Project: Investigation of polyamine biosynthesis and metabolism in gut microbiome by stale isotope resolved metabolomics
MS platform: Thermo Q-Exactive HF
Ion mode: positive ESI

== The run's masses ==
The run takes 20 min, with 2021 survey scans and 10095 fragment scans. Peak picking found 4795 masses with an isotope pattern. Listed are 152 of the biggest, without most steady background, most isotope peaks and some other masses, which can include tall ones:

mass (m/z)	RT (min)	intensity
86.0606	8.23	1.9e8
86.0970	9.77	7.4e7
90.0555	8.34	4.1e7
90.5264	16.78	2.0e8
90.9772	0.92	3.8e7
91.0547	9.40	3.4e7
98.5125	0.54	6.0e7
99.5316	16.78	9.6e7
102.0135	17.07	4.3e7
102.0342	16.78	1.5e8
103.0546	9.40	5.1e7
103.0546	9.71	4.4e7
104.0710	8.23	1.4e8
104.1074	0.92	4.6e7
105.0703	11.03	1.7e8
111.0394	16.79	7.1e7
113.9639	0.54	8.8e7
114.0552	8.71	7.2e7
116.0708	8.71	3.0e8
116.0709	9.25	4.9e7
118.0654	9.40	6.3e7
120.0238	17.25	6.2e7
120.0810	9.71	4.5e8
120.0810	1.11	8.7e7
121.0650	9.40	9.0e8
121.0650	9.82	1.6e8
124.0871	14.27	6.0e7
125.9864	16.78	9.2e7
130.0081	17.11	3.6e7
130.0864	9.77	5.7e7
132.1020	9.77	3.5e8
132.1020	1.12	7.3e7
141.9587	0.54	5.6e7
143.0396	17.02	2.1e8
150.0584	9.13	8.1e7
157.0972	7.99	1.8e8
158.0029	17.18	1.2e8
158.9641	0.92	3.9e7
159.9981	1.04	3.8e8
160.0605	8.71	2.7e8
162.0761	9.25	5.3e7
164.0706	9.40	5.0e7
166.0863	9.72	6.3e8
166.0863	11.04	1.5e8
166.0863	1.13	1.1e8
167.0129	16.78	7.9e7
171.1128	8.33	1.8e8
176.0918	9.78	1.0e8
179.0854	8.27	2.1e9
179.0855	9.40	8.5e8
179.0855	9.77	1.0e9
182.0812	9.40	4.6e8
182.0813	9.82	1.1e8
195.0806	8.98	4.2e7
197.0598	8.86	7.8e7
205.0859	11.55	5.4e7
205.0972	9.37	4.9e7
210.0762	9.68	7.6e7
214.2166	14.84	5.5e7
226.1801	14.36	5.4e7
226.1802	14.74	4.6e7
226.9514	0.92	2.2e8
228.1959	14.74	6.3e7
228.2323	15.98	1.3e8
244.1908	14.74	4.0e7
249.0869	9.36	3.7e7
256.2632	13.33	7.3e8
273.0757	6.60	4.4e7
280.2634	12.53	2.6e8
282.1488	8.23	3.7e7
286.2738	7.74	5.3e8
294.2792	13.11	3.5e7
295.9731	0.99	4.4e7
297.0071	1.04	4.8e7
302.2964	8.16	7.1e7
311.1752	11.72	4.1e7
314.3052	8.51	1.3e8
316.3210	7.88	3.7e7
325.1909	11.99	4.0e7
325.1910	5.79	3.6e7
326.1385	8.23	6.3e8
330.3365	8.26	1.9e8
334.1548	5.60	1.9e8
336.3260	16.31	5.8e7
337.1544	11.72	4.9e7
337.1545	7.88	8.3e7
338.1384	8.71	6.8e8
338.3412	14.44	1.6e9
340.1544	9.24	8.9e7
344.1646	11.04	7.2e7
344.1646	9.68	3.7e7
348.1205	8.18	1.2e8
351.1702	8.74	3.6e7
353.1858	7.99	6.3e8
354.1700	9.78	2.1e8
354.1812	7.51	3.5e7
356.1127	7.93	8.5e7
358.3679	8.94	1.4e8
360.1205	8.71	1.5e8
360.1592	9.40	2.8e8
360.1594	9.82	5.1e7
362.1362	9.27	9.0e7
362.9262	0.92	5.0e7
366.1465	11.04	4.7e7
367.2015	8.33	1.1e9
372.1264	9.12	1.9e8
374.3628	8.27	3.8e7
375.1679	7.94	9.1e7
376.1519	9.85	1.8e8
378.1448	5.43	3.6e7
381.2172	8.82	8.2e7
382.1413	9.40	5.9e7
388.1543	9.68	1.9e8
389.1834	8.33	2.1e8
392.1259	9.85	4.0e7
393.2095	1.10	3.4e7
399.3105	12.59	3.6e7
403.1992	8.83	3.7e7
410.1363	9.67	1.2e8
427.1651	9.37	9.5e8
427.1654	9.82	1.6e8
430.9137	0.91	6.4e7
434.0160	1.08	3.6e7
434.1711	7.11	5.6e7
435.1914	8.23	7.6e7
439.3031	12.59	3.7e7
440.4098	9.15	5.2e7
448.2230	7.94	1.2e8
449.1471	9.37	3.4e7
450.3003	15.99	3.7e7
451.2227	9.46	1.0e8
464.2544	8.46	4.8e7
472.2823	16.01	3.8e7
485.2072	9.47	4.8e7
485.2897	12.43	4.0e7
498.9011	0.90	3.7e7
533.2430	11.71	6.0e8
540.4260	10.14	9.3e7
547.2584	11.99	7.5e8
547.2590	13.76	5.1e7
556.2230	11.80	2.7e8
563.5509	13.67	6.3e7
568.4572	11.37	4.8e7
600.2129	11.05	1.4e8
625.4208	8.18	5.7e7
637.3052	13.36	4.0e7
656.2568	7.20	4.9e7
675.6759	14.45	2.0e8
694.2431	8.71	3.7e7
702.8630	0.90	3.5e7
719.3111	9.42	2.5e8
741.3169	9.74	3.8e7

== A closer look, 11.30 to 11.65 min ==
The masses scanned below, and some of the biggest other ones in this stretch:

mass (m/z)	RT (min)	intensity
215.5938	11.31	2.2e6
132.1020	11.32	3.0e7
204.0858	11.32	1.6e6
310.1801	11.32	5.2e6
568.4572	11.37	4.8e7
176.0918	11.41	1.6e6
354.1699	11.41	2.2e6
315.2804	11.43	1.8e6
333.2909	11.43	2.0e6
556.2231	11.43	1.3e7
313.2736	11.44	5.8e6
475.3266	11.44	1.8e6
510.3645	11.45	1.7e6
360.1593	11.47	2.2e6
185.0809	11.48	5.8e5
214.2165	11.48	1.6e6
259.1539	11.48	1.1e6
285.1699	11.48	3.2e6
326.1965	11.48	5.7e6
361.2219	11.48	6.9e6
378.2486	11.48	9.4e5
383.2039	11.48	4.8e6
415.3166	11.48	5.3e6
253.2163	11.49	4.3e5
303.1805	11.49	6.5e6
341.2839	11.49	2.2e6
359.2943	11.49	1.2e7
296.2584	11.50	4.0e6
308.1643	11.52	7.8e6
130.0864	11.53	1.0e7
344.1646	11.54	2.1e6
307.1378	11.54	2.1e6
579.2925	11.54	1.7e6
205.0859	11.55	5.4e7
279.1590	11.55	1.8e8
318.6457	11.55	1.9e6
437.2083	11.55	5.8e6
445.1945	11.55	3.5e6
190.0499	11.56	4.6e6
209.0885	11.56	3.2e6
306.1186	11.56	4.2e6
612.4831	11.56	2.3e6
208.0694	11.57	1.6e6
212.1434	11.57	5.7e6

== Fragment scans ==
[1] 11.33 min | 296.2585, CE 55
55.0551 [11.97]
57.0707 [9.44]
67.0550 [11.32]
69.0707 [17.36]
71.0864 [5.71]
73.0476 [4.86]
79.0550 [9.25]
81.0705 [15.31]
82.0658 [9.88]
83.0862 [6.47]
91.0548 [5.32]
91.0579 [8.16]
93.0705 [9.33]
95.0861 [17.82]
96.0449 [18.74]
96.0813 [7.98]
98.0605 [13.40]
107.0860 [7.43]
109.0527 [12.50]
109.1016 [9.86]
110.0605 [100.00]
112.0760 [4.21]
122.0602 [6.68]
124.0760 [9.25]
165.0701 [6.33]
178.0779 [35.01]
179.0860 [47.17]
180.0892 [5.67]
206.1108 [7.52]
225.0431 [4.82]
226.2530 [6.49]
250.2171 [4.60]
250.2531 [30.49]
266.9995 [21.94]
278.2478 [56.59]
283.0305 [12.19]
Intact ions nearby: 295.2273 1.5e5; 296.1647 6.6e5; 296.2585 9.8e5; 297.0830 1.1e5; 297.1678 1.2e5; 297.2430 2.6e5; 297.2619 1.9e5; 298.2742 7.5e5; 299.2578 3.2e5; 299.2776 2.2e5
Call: Ion formula C18H34NO2+; adduct and structure open.
Fragment ions:
55.0551 C4H7+
57.0707 C4H9+
67.0550 C5H7+
69.0707 C5H9+
71.0864 C5H11+
79.0550 C6H7+
81.0705 C6H9+
82.0658 C5H8N+
83.0862 C6H11+
91.0548 C7H7+
93.0705 C7H9+
95.0861 C7H11+
96.0449 C5H6NO+
96.0813 C6H10N+
98.0605 C5H8NO+
107.0860 C8H11+
109.0527 C6H7NO+•
109.1016 C8H13+
110.0605 C6H8NO+
112.0760 C6H10NO+
122.0602 C7H8NO+
124.0760 C7H10NO+
226.2530 C15H32N+ (loss of C3H2O2)
250.2171 C16H28NO+ (loss of C2H6O)

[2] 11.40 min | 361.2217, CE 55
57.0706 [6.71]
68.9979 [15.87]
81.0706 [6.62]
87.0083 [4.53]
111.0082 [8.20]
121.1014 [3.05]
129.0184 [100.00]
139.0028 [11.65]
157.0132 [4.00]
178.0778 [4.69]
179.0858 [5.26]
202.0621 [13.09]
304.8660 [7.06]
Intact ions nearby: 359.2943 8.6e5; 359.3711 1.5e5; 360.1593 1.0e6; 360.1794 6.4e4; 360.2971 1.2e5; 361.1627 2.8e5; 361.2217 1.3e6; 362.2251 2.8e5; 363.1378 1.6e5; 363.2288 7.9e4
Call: Likely Tributyl citrate, CCCCOC(=O)CC(O)(CC(=O)OCCCC)C(=O)OCCCC or a close isomer (C18H32O7, [M+H]+). Class: Carboxylic acids and derivatives.
Fragment ions:
57.0706 C4H9+
68.9979 C3HO2+
81.0706 C6H9+
87.0083 C3H3O3+
111.0082 C5H3O3+
129.0184 C5H5O4+
157.0132 C6H5O5+
179.0858 C14H11+
Structure candidates for C18H32O7 [M+H]+, most likely first:
Tributyl citrate, CCCCOC(=O)CC(O)(CC(=O)OCCCC)C(=O)OCCCC: 37%
dibutyl 2-(1-butylperoxyethenyl)-2-hydroxybutanedioate, C=C(OOCCCC)C(O)(CC(=O)OCCCC)C(=O)OCCCC: 8%
tris(2-methylpropyl) 2-hydroxypropane-1,2,3-tricarboxylate, CC(C)COC(=O)CC(O)(CC(=O)OCC(C)C)C(=O)OCC(C)C: 4%
something else: 51%

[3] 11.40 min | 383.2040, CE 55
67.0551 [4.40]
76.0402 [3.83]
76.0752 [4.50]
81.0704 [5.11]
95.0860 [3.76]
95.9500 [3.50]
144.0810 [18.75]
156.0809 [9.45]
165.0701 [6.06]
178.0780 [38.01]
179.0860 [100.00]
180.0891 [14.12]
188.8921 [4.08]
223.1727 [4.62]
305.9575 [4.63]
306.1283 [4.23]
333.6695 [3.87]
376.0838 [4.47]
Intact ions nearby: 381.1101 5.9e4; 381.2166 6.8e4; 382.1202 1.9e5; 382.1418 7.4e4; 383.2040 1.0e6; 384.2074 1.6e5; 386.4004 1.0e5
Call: Elutes with scan 2, and together they fit one molecule, C18H32O7, as [M+H]+ there and [M+Na]+ here. Likely Tributyl citrate, CCCCOC(=O)CC(O)(CC(=O)OCCCC)C(=O)OCCCC (C18H32O7, [M+Na]+). Class: Carboxylic acids and derivatives. This ion alone may not settle the call.
Fragment ions:
67.0551 C5H7+
81.0704 C6H9+
165.0701 C13H9+
178.0780 C14H10+•
179.0860 C14H11+

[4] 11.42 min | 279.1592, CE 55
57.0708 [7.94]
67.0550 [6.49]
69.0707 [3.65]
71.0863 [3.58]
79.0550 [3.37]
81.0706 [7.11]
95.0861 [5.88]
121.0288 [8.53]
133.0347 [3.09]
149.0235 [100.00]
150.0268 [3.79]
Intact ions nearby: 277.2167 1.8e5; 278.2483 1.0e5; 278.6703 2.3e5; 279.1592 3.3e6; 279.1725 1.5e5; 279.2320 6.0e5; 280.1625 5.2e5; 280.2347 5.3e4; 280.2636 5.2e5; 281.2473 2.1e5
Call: Ion C16H23O4+, likely [M+H]+ of C16H22O4; structure open. Class: Benzene and substituted derivatives.
Fragment ions:
57.0708 C4H9+
67.0550 C5H7+
81.0706 C6H9+
95.0861 C7H11+
121.0288 C7H5O2+
149.0235 C8H5O3+

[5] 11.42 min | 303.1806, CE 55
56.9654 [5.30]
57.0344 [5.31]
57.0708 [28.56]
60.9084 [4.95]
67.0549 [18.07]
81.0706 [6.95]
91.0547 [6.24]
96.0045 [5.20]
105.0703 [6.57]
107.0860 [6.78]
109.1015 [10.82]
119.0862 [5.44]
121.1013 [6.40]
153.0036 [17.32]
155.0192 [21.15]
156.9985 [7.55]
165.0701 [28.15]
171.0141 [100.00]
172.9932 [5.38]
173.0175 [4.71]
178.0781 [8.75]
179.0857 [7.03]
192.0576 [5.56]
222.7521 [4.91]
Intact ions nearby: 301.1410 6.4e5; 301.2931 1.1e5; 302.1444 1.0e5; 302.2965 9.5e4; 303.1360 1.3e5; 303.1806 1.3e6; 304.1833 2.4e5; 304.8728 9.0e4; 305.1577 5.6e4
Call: Fragments with one fitting formula: 121.1013 C9H13+, 109.1015 C8H13+, 107.0860 C8H11+, 91.0547 C7H7+, 81.0706 C6H9+, 67.0549 C5H7+.

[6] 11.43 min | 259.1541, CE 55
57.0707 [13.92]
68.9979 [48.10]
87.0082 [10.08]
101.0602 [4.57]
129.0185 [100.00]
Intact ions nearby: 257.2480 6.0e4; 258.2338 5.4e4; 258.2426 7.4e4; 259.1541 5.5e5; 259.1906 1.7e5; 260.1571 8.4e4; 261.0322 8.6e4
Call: Ion C13H23O5+, likely [M+H]+ of C13H22O5; structure open. Class: Keto acids and derivatives.
Fragment ions:
57.0707 C4H9+
68.9979 C3HO2+
87.0082 C3H3O3+
101.0602 C5H9O2+
129.0185 C5H5O4+
Structure candidates for C13H22O5 [M+H]+, most likely first:
dibutyl 3-oxopentanedioate, CCCCOC(=O)CC(=O)CC(=O)OCCCC: 6%
dibutyl 2-acetylpropanedioate, CCCCOC(=O)C(C(C)=O)C(=O)OCCCC: 5%
ditert-butyl 3-oxopentanedioate, CC(C)(C)OC(=O)CC(=O)CC(=O)OC(C)(C)C: 3%
something else: 86%

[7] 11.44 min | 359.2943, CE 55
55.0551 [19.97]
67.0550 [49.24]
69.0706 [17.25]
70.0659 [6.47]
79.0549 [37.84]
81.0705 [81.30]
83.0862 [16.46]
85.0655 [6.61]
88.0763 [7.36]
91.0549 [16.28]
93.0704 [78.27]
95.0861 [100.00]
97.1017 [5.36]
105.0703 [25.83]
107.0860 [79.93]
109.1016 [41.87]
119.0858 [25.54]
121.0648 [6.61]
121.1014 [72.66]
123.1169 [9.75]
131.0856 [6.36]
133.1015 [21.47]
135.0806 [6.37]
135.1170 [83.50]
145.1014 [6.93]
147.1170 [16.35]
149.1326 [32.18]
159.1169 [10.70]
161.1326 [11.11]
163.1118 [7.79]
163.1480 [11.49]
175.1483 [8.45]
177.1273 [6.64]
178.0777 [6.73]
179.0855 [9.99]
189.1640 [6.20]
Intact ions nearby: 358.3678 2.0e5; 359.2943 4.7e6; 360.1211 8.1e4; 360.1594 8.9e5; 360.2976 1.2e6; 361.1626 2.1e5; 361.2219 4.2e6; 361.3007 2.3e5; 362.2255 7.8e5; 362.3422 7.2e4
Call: Ion formula C24H39O2+; adduct and structure open.
Fragment ions:
55.0551 C4H7+
67.0550 C5H7+
69.0706 C5H9+
79.0549 C6H7+
81.0705 C6H9+
83.0862 C6H11+
85.0655 C5H9O+
91.0549 C7H7+
93.0704 C7H9+
95.0861 C7H11+
97.1017 C7H13+
105.0703 C8H9+
107.0860 C8H11+
109.1016 C8H13+
119.0858 C9H11+
121.0648 C8H9O+
121.1014 C9H13+
123.1169 C9H15+
131.0856 C10H11+
133.1015 C10H13+
135.0806 C9H11O+
135.1170 C10H15+
145.1014 C11H13+
147.1170 C11H15+
149.1326 C11H17+
159.1169 C12H15+
161.1326 C12H17+
163.1118 C11H15O+
163.1480 C12H19+
175.1483 C13H19+
177.1273 C12H17O+
189.1640 C14H21+

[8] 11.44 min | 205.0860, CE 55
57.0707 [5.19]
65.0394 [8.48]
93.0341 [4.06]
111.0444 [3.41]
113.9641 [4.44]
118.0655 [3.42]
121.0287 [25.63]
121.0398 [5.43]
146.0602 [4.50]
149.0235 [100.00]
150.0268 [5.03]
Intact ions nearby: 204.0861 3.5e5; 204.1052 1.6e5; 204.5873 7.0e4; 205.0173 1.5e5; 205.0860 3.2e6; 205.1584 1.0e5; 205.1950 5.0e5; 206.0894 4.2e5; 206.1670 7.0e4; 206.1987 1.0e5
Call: Tentatively Monobutyl phthalate, CCCCOC(=O)c1ccccc1C(=O)O (C12H14O4, [M+H-H2O]+). Class: Benzene and substituted derivatives.
Fragment ions:
57.0707 C4H9+
65.0394 C5H5+
93.0341 C6H5O+
121.0287 C7H5O2+ (loss of C5H8O)
149.0235 C8H5O3+ (loss of C4H8)
Structure candidates for C12H14O4 [M+H-H2O]+, most likely first:
Monobutyl phthalate, CCCCOC(=O)c1ccccc1C(=O)O: 69%
something else: 31%

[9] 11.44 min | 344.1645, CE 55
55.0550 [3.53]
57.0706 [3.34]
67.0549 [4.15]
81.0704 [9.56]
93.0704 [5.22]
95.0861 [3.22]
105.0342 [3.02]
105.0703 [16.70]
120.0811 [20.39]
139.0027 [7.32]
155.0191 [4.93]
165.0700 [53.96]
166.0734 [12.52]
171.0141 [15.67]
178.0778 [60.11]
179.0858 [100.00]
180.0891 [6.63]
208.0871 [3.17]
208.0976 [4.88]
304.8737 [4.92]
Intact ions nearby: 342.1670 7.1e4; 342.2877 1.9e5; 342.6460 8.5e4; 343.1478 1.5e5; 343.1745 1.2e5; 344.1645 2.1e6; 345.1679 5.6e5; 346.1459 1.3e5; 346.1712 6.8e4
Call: Ion C23H22NO2+, likely [M+H]+ of C23H21NO2; structure open.
Fragment ions:
67.0549 C5H7+
81.0704 C6H9+
93.0704 C7H9+
105.0703 C8H9+
120.0811 C8H10N+
165.0700 C13H9+
178.0778 C14H10+•
179.0858 C14H11+

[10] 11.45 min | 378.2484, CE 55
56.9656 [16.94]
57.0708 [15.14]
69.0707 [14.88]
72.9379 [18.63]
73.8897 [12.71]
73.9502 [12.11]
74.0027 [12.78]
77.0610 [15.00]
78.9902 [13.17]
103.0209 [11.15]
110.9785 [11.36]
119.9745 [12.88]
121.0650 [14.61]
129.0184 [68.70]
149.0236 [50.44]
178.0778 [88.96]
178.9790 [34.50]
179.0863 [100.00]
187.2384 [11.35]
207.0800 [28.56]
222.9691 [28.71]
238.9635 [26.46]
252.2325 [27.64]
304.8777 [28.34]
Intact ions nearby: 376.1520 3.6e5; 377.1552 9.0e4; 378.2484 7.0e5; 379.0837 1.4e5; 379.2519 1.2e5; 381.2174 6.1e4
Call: Elutes with scan 2, and together they fit one molecule, C18H32O7, as [M+H]+ there and [M+NH4]+ here. That would make the ion C18H36NO7+.
Fragment ions:
57.0708 C4H9+
69.0707 C5H9+
77.0610 C3H9O2+
121.0650 C8H9O+
129.0184 C5H5O4+
149.0236 C8H5O3+
178.0778 C14H10+•
179.0863 C14H11+
252.2325 C16H30NO+

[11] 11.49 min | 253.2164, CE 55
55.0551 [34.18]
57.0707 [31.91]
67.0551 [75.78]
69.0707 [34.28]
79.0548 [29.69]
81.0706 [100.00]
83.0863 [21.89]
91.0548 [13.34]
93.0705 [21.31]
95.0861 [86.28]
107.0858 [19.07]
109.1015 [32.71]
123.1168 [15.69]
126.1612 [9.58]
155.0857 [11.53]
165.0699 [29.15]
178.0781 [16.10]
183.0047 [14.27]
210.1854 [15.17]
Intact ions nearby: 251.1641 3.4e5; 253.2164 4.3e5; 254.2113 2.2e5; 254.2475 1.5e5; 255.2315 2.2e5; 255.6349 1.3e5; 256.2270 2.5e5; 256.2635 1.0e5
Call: Ion formula C16H29O2+; adduct and structure open.
Fragment ions:
55.0551 C4H7+
57.0707 C4H9+
67.0551 C5H7+
69.0707 C5H9+
79.0548 C6H7+
81.0706 C6H9+
83.0863 C6H11+
91.0548 C7H7+
93.0705 C7H9+
95.0861 C7H11+
107.0858 C8H11+
109.1015 C8H13+
123.1168 C9H15+

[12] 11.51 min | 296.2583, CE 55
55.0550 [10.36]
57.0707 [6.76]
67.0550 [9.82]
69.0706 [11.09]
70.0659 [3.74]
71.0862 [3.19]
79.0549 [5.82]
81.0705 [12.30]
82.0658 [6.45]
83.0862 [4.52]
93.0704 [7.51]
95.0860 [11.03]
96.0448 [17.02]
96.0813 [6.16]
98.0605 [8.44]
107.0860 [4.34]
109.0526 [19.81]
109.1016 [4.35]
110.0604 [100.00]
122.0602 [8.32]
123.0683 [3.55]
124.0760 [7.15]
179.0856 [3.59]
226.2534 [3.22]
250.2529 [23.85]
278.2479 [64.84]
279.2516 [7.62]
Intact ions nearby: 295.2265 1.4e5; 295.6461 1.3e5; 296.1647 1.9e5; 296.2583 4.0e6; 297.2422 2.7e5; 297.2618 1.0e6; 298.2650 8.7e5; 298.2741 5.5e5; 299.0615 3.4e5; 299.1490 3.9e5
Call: Ion formula C18H34NO2+; adduct and structure open.
Fragment ions:
55.0550 C4H7+
57.0707 C4H9+
67.0550 C5H7+
69.0706 C5H9+
79.0549 C6H7+
81.0705 C6H9+
82.0658 C5H8N+
83.0862 C6H11+
93.0704 C7H9+
95.0860 C7H11+
96.0448 C5H6NO+
96.0813 C6H10N+
98.0605 C5H8NO+
107.0860 C8H11+
109.0526 C6H7NO+•
109.1016 C8H13+
110.0604 C6H8NO+
122.0602 C7H8NO+
124.0760 C7H10NO+

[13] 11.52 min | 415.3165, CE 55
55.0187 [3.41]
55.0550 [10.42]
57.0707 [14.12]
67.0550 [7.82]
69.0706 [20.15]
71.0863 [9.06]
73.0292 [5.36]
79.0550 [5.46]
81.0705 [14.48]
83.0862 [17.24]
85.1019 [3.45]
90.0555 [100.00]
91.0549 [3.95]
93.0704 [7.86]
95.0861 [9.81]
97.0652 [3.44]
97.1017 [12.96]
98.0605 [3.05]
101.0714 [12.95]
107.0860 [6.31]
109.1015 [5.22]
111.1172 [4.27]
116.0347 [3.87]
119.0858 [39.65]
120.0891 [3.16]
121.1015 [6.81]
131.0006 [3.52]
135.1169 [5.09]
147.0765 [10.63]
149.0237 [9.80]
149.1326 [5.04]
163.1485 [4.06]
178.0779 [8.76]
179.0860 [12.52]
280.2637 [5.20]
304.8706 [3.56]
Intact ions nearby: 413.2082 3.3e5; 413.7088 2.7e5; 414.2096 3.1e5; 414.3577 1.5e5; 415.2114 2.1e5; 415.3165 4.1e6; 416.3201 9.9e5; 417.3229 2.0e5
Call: Tentative formulas, best first: C22H43N2O5+, score 0.76. If right, neutral C22H42N2O5, [M+H]+. If C22H43N2O5+: assigned product ions: 179.0860 C14H11+, 163.1485 C12H19+, 149.1326 C11H17+, 149.0237 C8H5O3+, 147.0765 C5H11N2O3+, 135.1169 C10H15+, 121.1015 C9H13+, 119.0858 C9H11+, 111.1172 C8H15+, 109.1015 C8H13+, 107.0860 C8H11+, 101.0714 C4H9N2O+, 97.1017 C7H13+, 95.0861 C7H11+, 93.0704 C7H9+, 90.0555 C3H8NO2+, 83.0862 C6H11+, 81.0705 C6H9+, 79.0550 C6H7+, 73.0292 C3H5O2+, 71.0863 C5H11+, 69.0706 C5H9+, 67.0550 C5H7+, 57.0707 C4H9+, 55.0550 C4H7+.

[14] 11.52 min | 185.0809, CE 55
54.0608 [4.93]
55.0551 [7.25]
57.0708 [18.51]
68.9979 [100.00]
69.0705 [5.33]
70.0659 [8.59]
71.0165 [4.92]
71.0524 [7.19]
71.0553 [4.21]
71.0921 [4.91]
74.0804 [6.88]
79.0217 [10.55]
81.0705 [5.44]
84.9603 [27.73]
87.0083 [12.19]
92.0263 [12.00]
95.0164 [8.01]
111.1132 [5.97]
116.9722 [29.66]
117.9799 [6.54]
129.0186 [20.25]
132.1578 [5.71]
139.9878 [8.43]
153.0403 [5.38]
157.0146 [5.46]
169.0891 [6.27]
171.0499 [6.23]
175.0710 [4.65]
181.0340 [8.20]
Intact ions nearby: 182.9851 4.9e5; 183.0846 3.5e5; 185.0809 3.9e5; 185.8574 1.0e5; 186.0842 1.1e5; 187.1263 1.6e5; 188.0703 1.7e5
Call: Neutral losses: C4H8 to 129.0186. Fragments with one fitting formula: 129.0186 C5H5O4+, 87.0083 C3H3O3+, 81.0705 C6H9+, 69.0705 C5H9+.

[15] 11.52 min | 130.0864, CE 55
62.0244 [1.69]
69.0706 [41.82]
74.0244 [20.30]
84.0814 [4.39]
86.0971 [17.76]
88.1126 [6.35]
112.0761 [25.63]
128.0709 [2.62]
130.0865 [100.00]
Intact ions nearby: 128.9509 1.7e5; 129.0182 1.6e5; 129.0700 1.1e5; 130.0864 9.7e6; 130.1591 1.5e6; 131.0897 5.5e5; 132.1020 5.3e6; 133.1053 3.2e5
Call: Ion formula C6H12NO2+; adduct and structure open.
Fragment ions:
62.0244 CH4NO2+ (loss of C5H8)
69.0706 C5H9+ (loss of CH3NO2)
74.0244 C2H4NO2+ (loss of C4H8)
84.0814 C5H10N+ (loss of CH2O2)
86.0971 C5H12N+ (loss of CO2)
112.0761 C6H10NO+ (loss of H2O)
130.0865 C6H12NO2+ (precursor)

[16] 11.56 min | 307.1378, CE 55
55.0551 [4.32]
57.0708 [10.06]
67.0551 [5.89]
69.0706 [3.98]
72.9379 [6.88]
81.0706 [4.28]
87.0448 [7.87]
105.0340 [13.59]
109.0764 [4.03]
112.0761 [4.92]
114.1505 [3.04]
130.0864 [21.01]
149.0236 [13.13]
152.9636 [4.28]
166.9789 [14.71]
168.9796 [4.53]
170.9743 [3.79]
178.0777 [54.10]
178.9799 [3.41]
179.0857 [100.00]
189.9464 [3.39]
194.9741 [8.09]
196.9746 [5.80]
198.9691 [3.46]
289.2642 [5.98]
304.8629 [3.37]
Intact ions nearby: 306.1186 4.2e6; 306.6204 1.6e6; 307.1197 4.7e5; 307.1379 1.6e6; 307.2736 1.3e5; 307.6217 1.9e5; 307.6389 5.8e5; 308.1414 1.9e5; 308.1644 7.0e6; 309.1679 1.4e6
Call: Fragments with one fitting formula: 149.0236 C8H5O3+, 130.0864 C6H12NO2+, 87.0448 C4H7O2+. The spectrum may be mixed.

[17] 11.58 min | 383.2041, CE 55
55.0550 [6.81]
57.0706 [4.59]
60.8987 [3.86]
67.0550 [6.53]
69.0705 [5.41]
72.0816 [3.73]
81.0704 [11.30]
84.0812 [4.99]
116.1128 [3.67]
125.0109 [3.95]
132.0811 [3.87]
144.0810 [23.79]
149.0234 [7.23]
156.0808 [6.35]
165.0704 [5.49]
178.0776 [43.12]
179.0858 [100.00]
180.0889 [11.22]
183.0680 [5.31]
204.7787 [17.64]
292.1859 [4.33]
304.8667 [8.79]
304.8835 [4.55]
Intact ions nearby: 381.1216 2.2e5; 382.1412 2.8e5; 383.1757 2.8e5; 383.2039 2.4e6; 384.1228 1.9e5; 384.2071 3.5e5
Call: Comes out with scan 2, and the two masses fit one molecule, C18H32O7, as [M+H]+ there and [M+Na]+ here. Likely Tributyl citrate, CCCCOC(=O)CC(O)(CC(=O)OCCCC)C(=O)OCCCC (C18H32O7, [M+Na]+). Class: Carboxylic acids and derivatives. This ion alone may not settle the call.
Fragment ions:
55.0550 C4H7+
57.0706 C4H9+ (*CCCC)
67.0550 C5H7+
69.0705 C5H9+
81.0704 C6H9+
149.0234 C8H5O3+
165.0704 C13H9+
178.0776 C14H10+•
179.0858 C14H11+

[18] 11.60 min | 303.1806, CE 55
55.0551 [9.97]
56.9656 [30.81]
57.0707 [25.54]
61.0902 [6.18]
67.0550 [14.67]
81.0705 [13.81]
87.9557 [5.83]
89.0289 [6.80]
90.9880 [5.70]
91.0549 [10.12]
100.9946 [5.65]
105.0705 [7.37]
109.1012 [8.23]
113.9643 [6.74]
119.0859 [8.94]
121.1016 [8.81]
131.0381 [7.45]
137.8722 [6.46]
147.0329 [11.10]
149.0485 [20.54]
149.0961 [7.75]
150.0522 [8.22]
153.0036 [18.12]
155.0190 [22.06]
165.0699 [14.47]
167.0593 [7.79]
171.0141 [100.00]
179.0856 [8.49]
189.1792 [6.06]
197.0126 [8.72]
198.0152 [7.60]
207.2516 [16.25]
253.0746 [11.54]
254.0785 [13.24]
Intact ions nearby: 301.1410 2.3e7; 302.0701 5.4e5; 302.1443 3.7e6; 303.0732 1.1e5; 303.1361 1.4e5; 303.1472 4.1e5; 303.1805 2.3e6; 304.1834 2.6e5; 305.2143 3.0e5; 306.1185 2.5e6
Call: Fragments with one fitting formula: 121.1016 C9H13+, 109.1012 C8H13+, 91.0549 C7H7+, 81.0705 C6H9+, 67.0550 C5H7+.

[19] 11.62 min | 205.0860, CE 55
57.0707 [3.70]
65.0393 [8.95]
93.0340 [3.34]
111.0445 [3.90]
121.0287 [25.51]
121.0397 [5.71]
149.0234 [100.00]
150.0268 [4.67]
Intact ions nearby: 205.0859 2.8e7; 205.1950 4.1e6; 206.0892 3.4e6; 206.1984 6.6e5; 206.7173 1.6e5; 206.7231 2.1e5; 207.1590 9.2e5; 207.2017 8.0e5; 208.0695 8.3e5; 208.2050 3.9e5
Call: Likely Monobutyl phthalate, CCCCOC(=O)c1ccccc1C(=O)O (C12H14O4, [M+H-H2O]+). Class: Benzene and substituted derivatives.
Fragment ions:
65.0393 C5H5+
121.0287 C7H5O2+ (*c1ccccc1C(=O)O)
149.0234 C8H5O3+ (*C(=O)c1ccccc1C(=O)O)
Structure candidates for C12H14O4 [M+H-H2O]+, most likely first:
Monobutyl phthalate, CCCCOC(=O)c1ccccc1C(=O)O: 70%
something else: 30%

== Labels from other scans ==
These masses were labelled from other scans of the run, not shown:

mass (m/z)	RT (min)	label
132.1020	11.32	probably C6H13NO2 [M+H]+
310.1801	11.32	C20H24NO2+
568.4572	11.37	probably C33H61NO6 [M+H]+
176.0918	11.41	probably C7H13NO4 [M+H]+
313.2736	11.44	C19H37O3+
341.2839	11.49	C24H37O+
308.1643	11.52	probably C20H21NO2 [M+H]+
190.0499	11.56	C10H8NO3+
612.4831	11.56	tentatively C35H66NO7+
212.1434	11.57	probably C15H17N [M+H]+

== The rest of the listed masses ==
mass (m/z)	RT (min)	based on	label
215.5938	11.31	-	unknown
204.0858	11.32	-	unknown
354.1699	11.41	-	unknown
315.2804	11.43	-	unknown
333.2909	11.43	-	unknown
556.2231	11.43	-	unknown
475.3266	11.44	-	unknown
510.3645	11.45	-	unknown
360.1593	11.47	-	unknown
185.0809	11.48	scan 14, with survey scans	probably an isotope peak of 182.0813
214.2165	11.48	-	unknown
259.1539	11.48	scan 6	probably C13H22O5 [M+H]+
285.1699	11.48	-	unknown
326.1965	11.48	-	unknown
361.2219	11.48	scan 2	likely Tributyl citrate or an isomer, C18H32O7 [M+H]+, usually a lab contaminant
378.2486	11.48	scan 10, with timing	probably [M+NH4]+ of the molecule that gives 361.2219 (likely Tributyl citrate or an isomer), usually a lab contaminant
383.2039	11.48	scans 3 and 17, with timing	probably [M+Na]+ of the molecule that gives 361.2219 (likely Tributyl citrate or an isomer), usually a lab contaminant
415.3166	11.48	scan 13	unknown
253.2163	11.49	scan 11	C16H29O2+
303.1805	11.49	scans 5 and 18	unknown
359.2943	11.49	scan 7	C24H39O2+
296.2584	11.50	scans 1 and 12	C18H34NO2+
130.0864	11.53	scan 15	C6H12NO2+
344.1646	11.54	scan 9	probably C23H21NO2 [M+H]+
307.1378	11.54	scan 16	unknown
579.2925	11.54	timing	probably [2M+Na]+ of the molecule that gives 279.1590 (C16H22O4)
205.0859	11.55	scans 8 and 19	likely Monobutyl phthalate, C12H14O4 [M+H-H2O]+, usually a lab contaminant
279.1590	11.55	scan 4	probably C16H22O4 [M+H]+
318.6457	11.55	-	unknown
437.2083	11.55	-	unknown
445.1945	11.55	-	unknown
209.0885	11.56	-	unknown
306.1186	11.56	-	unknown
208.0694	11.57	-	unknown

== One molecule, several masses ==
- At 11.48 min, 3 masses probably come from one molecule, likely Tributyl citrate or an isomer (C18H32O7), usually a lab contaminant: 361.2219 [M+H]+, 383.2039 [M+Na]+ and 378.2486 [M+NH4]+.
- At 11.55 min, 2 masses probably come from one molecule, C16H22O4: 279.1590 [M+H]+ and 579.2925 [2M+Na]+.